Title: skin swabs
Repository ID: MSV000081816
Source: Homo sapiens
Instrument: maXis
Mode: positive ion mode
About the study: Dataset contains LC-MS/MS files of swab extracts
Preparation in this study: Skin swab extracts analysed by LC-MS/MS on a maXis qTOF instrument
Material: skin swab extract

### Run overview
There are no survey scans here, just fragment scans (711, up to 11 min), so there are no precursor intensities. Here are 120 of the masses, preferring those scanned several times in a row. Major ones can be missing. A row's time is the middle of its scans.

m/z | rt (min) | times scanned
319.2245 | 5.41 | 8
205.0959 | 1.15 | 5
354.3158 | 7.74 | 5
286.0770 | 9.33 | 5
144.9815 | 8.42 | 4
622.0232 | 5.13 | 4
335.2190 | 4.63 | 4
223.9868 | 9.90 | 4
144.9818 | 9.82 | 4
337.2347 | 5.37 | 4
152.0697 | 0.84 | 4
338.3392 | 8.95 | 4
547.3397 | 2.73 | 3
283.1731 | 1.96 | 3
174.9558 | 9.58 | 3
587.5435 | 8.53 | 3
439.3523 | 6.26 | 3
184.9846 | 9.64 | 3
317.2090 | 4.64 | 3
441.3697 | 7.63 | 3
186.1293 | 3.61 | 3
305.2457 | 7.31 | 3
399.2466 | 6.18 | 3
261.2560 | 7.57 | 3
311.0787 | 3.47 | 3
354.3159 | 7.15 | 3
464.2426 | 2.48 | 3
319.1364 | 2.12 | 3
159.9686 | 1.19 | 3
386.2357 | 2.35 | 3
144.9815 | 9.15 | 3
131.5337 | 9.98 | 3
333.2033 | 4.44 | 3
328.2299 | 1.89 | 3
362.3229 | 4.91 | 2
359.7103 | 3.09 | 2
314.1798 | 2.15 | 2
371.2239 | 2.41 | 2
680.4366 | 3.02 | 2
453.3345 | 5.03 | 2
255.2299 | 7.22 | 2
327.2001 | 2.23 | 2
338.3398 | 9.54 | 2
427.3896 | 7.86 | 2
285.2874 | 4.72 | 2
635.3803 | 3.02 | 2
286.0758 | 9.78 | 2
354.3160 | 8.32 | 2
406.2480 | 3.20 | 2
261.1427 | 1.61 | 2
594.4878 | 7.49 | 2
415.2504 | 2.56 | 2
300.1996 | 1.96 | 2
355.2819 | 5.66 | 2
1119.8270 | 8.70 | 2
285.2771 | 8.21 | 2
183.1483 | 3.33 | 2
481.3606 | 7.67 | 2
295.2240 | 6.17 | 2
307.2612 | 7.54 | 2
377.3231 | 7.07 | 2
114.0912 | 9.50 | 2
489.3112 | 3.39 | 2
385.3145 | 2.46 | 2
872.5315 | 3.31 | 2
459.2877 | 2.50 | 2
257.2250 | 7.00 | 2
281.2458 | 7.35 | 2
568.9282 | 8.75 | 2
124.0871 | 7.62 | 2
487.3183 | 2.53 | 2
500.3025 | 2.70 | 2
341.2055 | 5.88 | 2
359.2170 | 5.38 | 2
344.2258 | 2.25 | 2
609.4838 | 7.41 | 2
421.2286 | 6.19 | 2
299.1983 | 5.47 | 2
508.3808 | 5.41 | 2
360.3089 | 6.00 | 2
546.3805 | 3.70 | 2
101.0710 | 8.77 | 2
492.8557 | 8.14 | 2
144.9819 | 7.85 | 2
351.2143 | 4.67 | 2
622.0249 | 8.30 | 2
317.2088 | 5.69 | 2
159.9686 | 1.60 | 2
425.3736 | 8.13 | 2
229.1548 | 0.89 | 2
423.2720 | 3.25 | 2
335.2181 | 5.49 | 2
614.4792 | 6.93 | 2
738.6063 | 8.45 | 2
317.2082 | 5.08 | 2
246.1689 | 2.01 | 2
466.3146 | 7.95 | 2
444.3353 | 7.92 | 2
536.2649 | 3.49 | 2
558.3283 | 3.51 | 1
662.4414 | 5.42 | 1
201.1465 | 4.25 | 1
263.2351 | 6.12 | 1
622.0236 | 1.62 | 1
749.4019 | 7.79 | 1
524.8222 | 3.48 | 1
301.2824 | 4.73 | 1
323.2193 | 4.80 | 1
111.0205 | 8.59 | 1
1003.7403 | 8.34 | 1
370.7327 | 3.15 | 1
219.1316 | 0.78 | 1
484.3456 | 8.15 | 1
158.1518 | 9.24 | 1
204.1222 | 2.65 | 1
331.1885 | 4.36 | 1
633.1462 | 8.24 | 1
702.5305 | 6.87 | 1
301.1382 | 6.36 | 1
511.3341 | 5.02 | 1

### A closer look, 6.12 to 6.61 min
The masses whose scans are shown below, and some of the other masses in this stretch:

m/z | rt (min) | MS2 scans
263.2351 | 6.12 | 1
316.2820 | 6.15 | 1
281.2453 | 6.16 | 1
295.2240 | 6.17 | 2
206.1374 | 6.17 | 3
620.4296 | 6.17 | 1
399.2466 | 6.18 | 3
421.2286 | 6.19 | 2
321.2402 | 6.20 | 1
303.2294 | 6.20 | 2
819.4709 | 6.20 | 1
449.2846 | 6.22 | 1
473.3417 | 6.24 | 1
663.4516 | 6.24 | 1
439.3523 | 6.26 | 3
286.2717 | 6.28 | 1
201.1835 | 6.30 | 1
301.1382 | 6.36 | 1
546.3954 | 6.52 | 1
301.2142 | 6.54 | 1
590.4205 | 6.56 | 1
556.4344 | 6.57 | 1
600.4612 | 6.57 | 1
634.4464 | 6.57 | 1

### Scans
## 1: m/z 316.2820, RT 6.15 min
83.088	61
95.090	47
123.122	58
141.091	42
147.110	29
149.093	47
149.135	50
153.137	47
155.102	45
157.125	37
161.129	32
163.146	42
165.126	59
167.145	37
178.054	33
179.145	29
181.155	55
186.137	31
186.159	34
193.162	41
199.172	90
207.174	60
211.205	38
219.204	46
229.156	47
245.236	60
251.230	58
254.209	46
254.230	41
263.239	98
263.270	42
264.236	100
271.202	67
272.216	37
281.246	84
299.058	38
Ion formula probably C18H38NO3+. This scan alone may not settle the call. Some main peaks are unassigned, so the spectrum may be mixed.

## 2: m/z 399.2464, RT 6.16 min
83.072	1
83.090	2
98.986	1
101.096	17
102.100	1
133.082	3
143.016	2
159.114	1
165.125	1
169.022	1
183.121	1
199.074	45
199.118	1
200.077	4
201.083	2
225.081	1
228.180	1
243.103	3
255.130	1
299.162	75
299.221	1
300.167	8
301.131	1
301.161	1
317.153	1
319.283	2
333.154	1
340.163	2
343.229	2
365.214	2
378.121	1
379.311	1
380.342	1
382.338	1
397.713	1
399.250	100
[M+H]+ of C18H39O7P; a weak lead is Tri(butoxyethyl)phosphate, CCCCOCCOP(=O)(OCCOCCCC)OCCOCCCC or something close to it. Confidence 0.62.
Assigned peaks: 399.250 = precursor; 299.162 = C12H28O6P+ (loss of C6H12O); 101.096 = C6H13O+
Chance of each structure for C18H39O7P [M+H]+: Tri(butoxyethyl)phosphate, CCCCOCCOP(=O)(OCCOCCCC)OCCOCCCC: 0.19; other: 0.81

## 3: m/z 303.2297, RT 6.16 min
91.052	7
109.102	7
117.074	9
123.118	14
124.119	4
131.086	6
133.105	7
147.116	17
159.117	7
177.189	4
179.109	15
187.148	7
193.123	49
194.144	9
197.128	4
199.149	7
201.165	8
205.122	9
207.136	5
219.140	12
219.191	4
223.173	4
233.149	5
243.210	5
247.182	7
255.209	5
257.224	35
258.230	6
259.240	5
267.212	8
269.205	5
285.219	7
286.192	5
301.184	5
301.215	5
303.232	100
Ion formula C20H31O2+; adduct and structure open. Confidence 0.98.
Assigned peaks: 303.232 = precursor; 285.219 = C20H29O+ (loss of H2O); 267.212 = C20H27+ (loss of 2 H2O); 259.240 = C19H31+ (loss of CO2); 257.224 = C19H29+ (loss of CH2O2); 255.209 = C19H27+ (loss of CH4O2); 243.210 = C18H27+ (loss of C2H4O2); 219.140 = C14H19O2+ (loss of C6H12); 207.136 = C13H19O2+ (loss of C7H12); 205.122 = C13H17O2+ (loss of C7H14); 201.165 = C15H21+ (loss of C5H10O2); 199.149 = C15H19+ (loss of C5H12O2); 193.123 = C12H17O2+ (loss of C8H14); 187.148 = C14H19+ (loss of C6H12O2); 159.117 = C12H15+ (loss of C8H16O2); 147.116 = C11H15+ (loss of C9H16O2); 131.086 = C10H11+ (loss of C10H20O2); 123.118 = C9H15+ (loss of C11H16O2); 109.102 = C8H13+ (loss of C12H18O2)
Chance of each structure for C20H30O2 [M+H]+: (5xi,9xi,13alpha)-Pimara-7,15-dien-18-oic acid, C=CC1(C)CCC2C(=CCC3C(C)(C(=O)O)CCCC23C)C1: 0.25; other: 0.75

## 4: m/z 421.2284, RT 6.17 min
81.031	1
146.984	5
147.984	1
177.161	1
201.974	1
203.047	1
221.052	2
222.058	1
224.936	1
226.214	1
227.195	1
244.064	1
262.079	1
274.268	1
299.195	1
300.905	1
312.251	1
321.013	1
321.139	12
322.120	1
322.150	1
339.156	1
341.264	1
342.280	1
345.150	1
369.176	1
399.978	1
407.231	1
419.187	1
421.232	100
Comes out with scan 2, and the two masses fit one molecule, C18H39O7P, as [M+H]+ there and [M+Na]+ here. Tentatively Tri(butoxyethyl)phosphate, CCCCOCCOP(=O)(OCCOCCCC)OCCOCCCC (C18H39O7P, [M+Na]+).

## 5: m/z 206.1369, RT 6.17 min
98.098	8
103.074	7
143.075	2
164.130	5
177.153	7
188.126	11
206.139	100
Ion formula probably C9H20NO4+. This scan alone may not settle the call.

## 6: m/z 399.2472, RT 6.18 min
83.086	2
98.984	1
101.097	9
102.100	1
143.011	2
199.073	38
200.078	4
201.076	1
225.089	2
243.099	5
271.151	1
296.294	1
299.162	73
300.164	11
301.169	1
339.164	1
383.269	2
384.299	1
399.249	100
Putatively Tri(butoxyethyl)phosphate (C18H39O7P, [M+H]+): CCCCOCCOP(=O)(OCCOCCCC)OCCOCCCC Ambiguous: CCCCOC(C)OP(=O)(OC(C)OCCCC)OC(C)OCCCC fits too.
Assigned peaks: 399.249 = precursor; 299.162 = C12H28O6P+ (loss of C6H12O); 243.099 = C8H20O6P+ (loss of C10H20O); 225.089 = C8H18O5P+ (loss of C10H22O2); 101.097 = C6H13O+; 98.984 = H4O4P+; 83.086 = C6H11+

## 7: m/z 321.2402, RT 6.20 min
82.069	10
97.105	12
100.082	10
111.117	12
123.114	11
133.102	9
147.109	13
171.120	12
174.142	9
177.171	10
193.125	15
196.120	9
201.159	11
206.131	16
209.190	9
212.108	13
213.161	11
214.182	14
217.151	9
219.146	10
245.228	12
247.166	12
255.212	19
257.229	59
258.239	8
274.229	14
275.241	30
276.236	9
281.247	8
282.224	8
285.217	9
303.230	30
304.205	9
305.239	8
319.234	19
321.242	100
Ion formula probably C20H33O3+.

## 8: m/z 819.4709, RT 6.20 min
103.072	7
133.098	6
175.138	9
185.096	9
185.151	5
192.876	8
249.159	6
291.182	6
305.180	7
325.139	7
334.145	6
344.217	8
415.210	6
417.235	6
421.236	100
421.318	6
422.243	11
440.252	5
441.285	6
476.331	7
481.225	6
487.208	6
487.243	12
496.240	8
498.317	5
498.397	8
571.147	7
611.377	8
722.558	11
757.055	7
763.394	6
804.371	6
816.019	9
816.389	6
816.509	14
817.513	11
Comes out with scan 6, and together they fit one molecule, C18H39O7P, as [M+H]+ there and [2M+Na]+ here. Tentatively Tri(butoxyethyl)phosphate, CCCCOCCOP(=O)(OCCOCCCC)OCCOCCCC (C18H39O7P, [2M+Na]+). Another ion of the same compound would help confirm this. Confidence 0.55.
Assigned peaks: 487.208 = C16H41O12P2+; 185.096 = C13H13O+

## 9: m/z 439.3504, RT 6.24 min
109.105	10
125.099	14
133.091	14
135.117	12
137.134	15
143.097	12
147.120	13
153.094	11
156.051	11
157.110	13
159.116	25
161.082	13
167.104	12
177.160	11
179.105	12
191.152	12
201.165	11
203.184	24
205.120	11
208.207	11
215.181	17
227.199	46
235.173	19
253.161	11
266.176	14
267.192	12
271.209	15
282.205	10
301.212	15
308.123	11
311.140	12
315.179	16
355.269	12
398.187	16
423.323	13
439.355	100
By mass alone: 137.134 C10H17+, 135.117 C10H15+.

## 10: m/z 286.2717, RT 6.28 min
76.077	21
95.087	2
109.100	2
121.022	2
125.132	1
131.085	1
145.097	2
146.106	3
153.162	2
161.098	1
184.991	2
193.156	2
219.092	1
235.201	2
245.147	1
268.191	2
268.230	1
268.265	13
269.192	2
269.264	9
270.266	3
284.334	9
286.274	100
C17H36NO2+; most likely C17H35NO2 as [M+H]+. No structure assigned. Confidence 0.81.
Assigned peaks: 286.274 = precursor; 268.265 = C17H34NO+ (loss of H2O); 125.132 = C9H17+ (loss of C8H19NO2); 109.100 = C8H13+; 95.087 = C7H11+; 76.077 = C3H10NO+
Chance of each structure for C17H35NO2 [M+H]+: N-(2-hydroxypropyl)tetradecanamide, CCCCCCCCCCCCCC(=O)NCC(C)O: 0.45; other: 0.55

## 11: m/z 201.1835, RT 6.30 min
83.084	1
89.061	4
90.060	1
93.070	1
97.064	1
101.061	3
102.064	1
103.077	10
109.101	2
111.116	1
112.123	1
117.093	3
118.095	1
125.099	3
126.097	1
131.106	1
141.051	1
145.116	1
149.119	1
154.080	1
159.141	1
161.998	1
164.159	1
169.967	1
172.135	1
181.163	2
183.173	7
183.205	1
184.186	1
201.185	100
Ion formula probably C12H25O2+. Confidence 0.87.
Assigned peaks: 201.185 = precursor; 183.173 = C12H23O+ (loss of H2O); 131.106 = C7H15O2+ (loss of C5H10); 111.116 = C8H15+ (loss of C4H10O2); 109.101 = C8H13+; 103.077 = C5H11O2+ (loss of C7H14); 101.061 = C5H9O2+ (loss of C7H16); 97.064 = C6H9O+; 93.070 = C7H9+; 83.084 = C6H11+ (loss of C6H14O2)
Chance of each structure for C12H24O2 [M+H]+: Decyl acetate, CCCCCCCCCCOC(C)=O: 0.24; Dodecanoic acid, CCCCCCCCCCCC(=O)O: 0.10; Methyl undecanoate, CCCCCCCCCCC(=O)OC: 0.08; other: 0.58

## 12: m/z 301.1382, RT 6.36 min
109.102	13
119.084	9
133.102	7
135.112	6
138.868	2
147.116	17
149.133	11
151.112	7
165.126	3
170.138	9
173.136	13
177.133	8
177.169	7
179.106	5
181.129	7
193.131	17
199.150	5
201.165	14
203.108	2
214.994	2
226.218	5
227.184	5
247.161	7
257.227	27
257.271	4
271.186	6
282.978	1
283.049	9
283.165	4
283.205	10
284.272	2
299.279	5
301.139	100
Ion formula C16H22NaO4+; adduct and structure open. Another ion of the same compound would help confirm this.

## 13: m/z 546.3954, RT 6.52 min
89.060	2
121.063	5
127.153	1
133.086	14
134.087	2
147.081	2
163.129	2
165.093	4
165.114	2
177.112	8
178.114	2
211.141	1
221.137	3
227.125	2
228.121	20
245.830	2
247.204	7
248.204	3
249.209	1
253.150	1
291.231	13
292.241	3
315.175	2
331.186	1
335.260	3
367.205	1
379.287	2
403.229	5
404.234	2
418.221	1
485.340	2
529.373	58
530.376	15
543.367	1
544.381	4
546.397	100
Ion formula C29H56NO8+; adduct and structure open. Confidence 0.96. Likely class: Benzene and substituted derivatives. This scan alone may not settle the call.
Assigned peaks: 546.397 = precursor; 529.373 = C29H53O8+ (loss of NH3); 403.229 = C20H35O8+ (loss of C9H21N); 291.231 = C19H31O2+; 247.204 = C17H27O+; 228.121 = C11H18NO4+; 227.125 = C12H19O4+; 165.093 = C10H13O2+; 121.063 = C8H9O+

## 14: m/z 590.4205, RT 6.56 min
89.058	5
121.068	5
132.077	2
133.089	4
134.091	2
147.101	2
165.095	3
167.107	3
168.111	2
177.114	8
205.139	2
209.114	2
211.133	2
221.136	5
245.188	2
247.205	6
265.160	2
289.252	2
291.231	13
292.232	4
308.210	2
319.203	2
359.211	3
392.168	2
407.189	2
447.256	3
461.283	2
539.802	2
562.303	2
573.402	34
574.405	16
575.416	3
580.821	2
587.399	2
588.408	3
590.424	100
C31H60NO9+; most likely C31H56O9 as [M+NH4]+. No structure assigned. This scan alone may not settle the call. Confidence 0.72.
Assigned peaks: 590.424 = precursor; 573.402 = C31H57O9+ (loss of NH3); 447.256 = C22H39O9+ (loss of C9H21N); 319.203 = C23H27O+; 308.210 = C14H30NO6+; 291.231 = C19H31O2+; 289.252 = C20H33O+; 265.160 = C19H21O+; 247.205 = C17H27O+; 245.188 = C17H25O+; 211.133 = C12H19O3+; 167.107 = C10H15O2+; 147.101 = C7H15O3+
Chance of each structure for C31H56O9 [M+NH4]+: CCCCCCC(C)(C)c1ccc(OCCOCCOCCOCCOCCOCCOCCOCCO)cc1: 0.13; CCCCCCCCCc1ccc(OCCOCCOCCOCCOCCOCCOCCOCCO)cc1: 0.13; other: 0.74

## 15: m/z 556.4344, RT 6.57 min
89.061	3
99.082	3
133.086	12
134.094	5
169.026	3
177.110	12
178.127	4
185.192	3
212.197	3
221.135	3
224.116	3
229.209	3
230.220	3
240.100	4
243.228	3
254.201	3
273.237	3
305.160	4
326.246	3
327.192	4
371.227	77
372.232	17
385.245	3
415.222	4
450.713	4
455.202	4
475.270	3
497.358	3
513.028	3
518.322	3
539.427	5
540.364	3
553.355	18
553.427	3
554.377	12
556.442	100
C28H62NO9+; most likely C28H58O9 as [M+NH4]+. No structure assigned. This scan alone may not settle the call. Confidence 0.82.
Assigned peaks: 556.442 = precursor; 371.227 = C16H35O9+ (loss of C12H27N); 305.160 = C14H25O7+; 221.135 = C17H17+; 177.110 = C8H17O4+; 133.086 = C6H13O3+; 99.082 = C6H11O+
Chance of each structure for C28H58O9 [M+NH4]+: Octaethylene glycol monododecyl ether, CCCCCCCCCCCCOCCOCCOCCOCCOCCOCCOCCOCCO: 0.38; CCCCCCOCCOCCOCCOCCOCCOCCOCCOCCOCCCCCC: 0.03; other: 0.59

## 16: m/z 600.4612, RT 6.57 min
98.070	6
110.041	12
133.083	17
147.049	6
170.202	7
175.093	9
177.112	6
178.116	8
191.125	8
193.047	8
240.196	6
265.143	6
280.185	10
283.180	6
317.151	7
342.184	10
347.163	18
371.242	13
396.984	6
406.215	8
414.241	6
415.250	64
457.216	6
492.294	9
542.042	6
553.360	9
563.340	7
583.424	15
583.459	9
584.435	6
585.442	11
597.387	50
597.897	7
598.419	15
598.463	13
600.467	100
Ion formula probably C30H66NO10+. This scan alone may not settle the call.

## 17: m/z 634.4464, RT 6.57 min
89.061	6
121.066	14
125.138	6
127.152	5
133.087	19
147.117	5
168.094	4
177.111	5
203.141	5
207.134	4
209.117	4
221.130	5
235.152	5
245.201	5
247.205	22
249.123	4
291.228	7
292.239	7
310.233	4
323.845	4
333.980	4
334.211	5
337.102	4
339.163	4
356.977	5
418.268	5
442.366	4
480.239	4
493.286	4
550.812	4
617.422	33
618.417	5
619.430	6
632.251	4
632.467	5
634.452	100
Tentatively Nonoxynol-9, CCCCCCCCCc1ccc(OCCOCCOCCOCCOCCOCCOCCOCCOCCO)cc1 (C33H60O10, [M+NH4]+). Confidence 0.61.
Assigned peaks: 634.452 = precursor; 618.417 = C32H60NO10+ (loss of CH4); 617.422 = C33H61O10+ (loss of NH3); 291.228 = C19H31O2+; 247.205 = C17H27O+; 235.152 = C11H23O5+; 221.130 = C17H17+; 209.117 = C12H17O3+; 203.141 = C14H19O+; 177.111 = C8H17O4+; 147.117 = C11H15+; 133.087 = C6H13O3+; 121.066 = C8H9O+; 89.061 = C4H9O2+
Chance of each structure for C33H60O10 [M+NH4]+: Nonoxynol-9, CCCCCCCCCc1ccc(OCCOCCOCCOCCOCCOCCOCCOCCOCCO)cc1: 0.61; other: 0.39

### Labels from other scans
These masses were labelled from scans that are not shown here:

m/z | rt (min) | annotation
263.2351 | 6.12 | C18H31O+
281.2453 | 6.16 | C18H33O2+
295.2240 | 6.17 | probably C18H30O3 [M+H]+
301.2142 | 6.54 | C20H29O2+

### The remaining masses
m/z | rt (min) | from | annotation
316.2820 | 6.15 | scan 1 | tentatively C18H38NO3+ (the spectrum may be mixed)
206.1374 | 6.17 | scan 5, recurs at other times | tentatively C9H20NO4+ (perhaps background, or a peak's tail)
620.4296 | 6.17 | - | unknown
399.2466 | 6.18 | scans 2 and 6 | putatively Tri(butoxyethyl)phosphate or an isomer, C18H39O7P [M+H]+, usually a lab contaminant
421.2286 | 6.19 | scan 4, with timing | probably [M+Na]+ of the molecule that gives 399.2466 (putatively Tri(butoxyethyl)phosphate or an isomer), usually a lab contaminant
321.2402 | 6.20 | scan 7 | tentatively C20H33O3+
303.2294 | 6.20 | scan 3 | C20H31O2+
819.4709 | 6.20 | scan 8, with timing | probably [2M+Na]+ of the molecule that gives 399.2466 (putatively Tri(butoxyethyl)phosphate or an isomer), usually a lab contaminant
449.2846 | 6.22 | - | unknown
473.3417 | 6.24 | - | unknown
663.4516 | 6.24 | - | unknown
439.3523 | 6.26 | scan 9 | unknown
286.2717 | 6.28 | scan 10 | probably C17H35NO2 [M+H]+
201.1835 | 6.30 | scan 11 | tentatively C12H25O2+
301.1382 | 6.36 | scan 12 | probably C16H22NaO4+
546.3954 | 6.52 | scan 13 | probably C29H56NO8+
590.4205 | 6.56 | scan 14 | probably C31H56O9 [M+NH4]+
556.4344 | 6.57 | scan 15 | probably C28H58O9 [M+NH4]+
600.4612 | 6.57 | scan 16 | tentatively C30H66NO10+
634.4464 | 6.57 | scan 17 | tentatively Nonoxynol-9, C33H60O10 [M+NH4]+, usually a lab contaminant

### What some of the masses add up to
- At 6.18 min, 3 masses probably come from one molecule, putatively Tri(butoxyethyl)phosphate or an isomer (C18H39O7P), usually a lab contaminant: 399.2466 [M+H]+, 421.2286 [M+Na]+ and 819.4709 [2M+Na]+.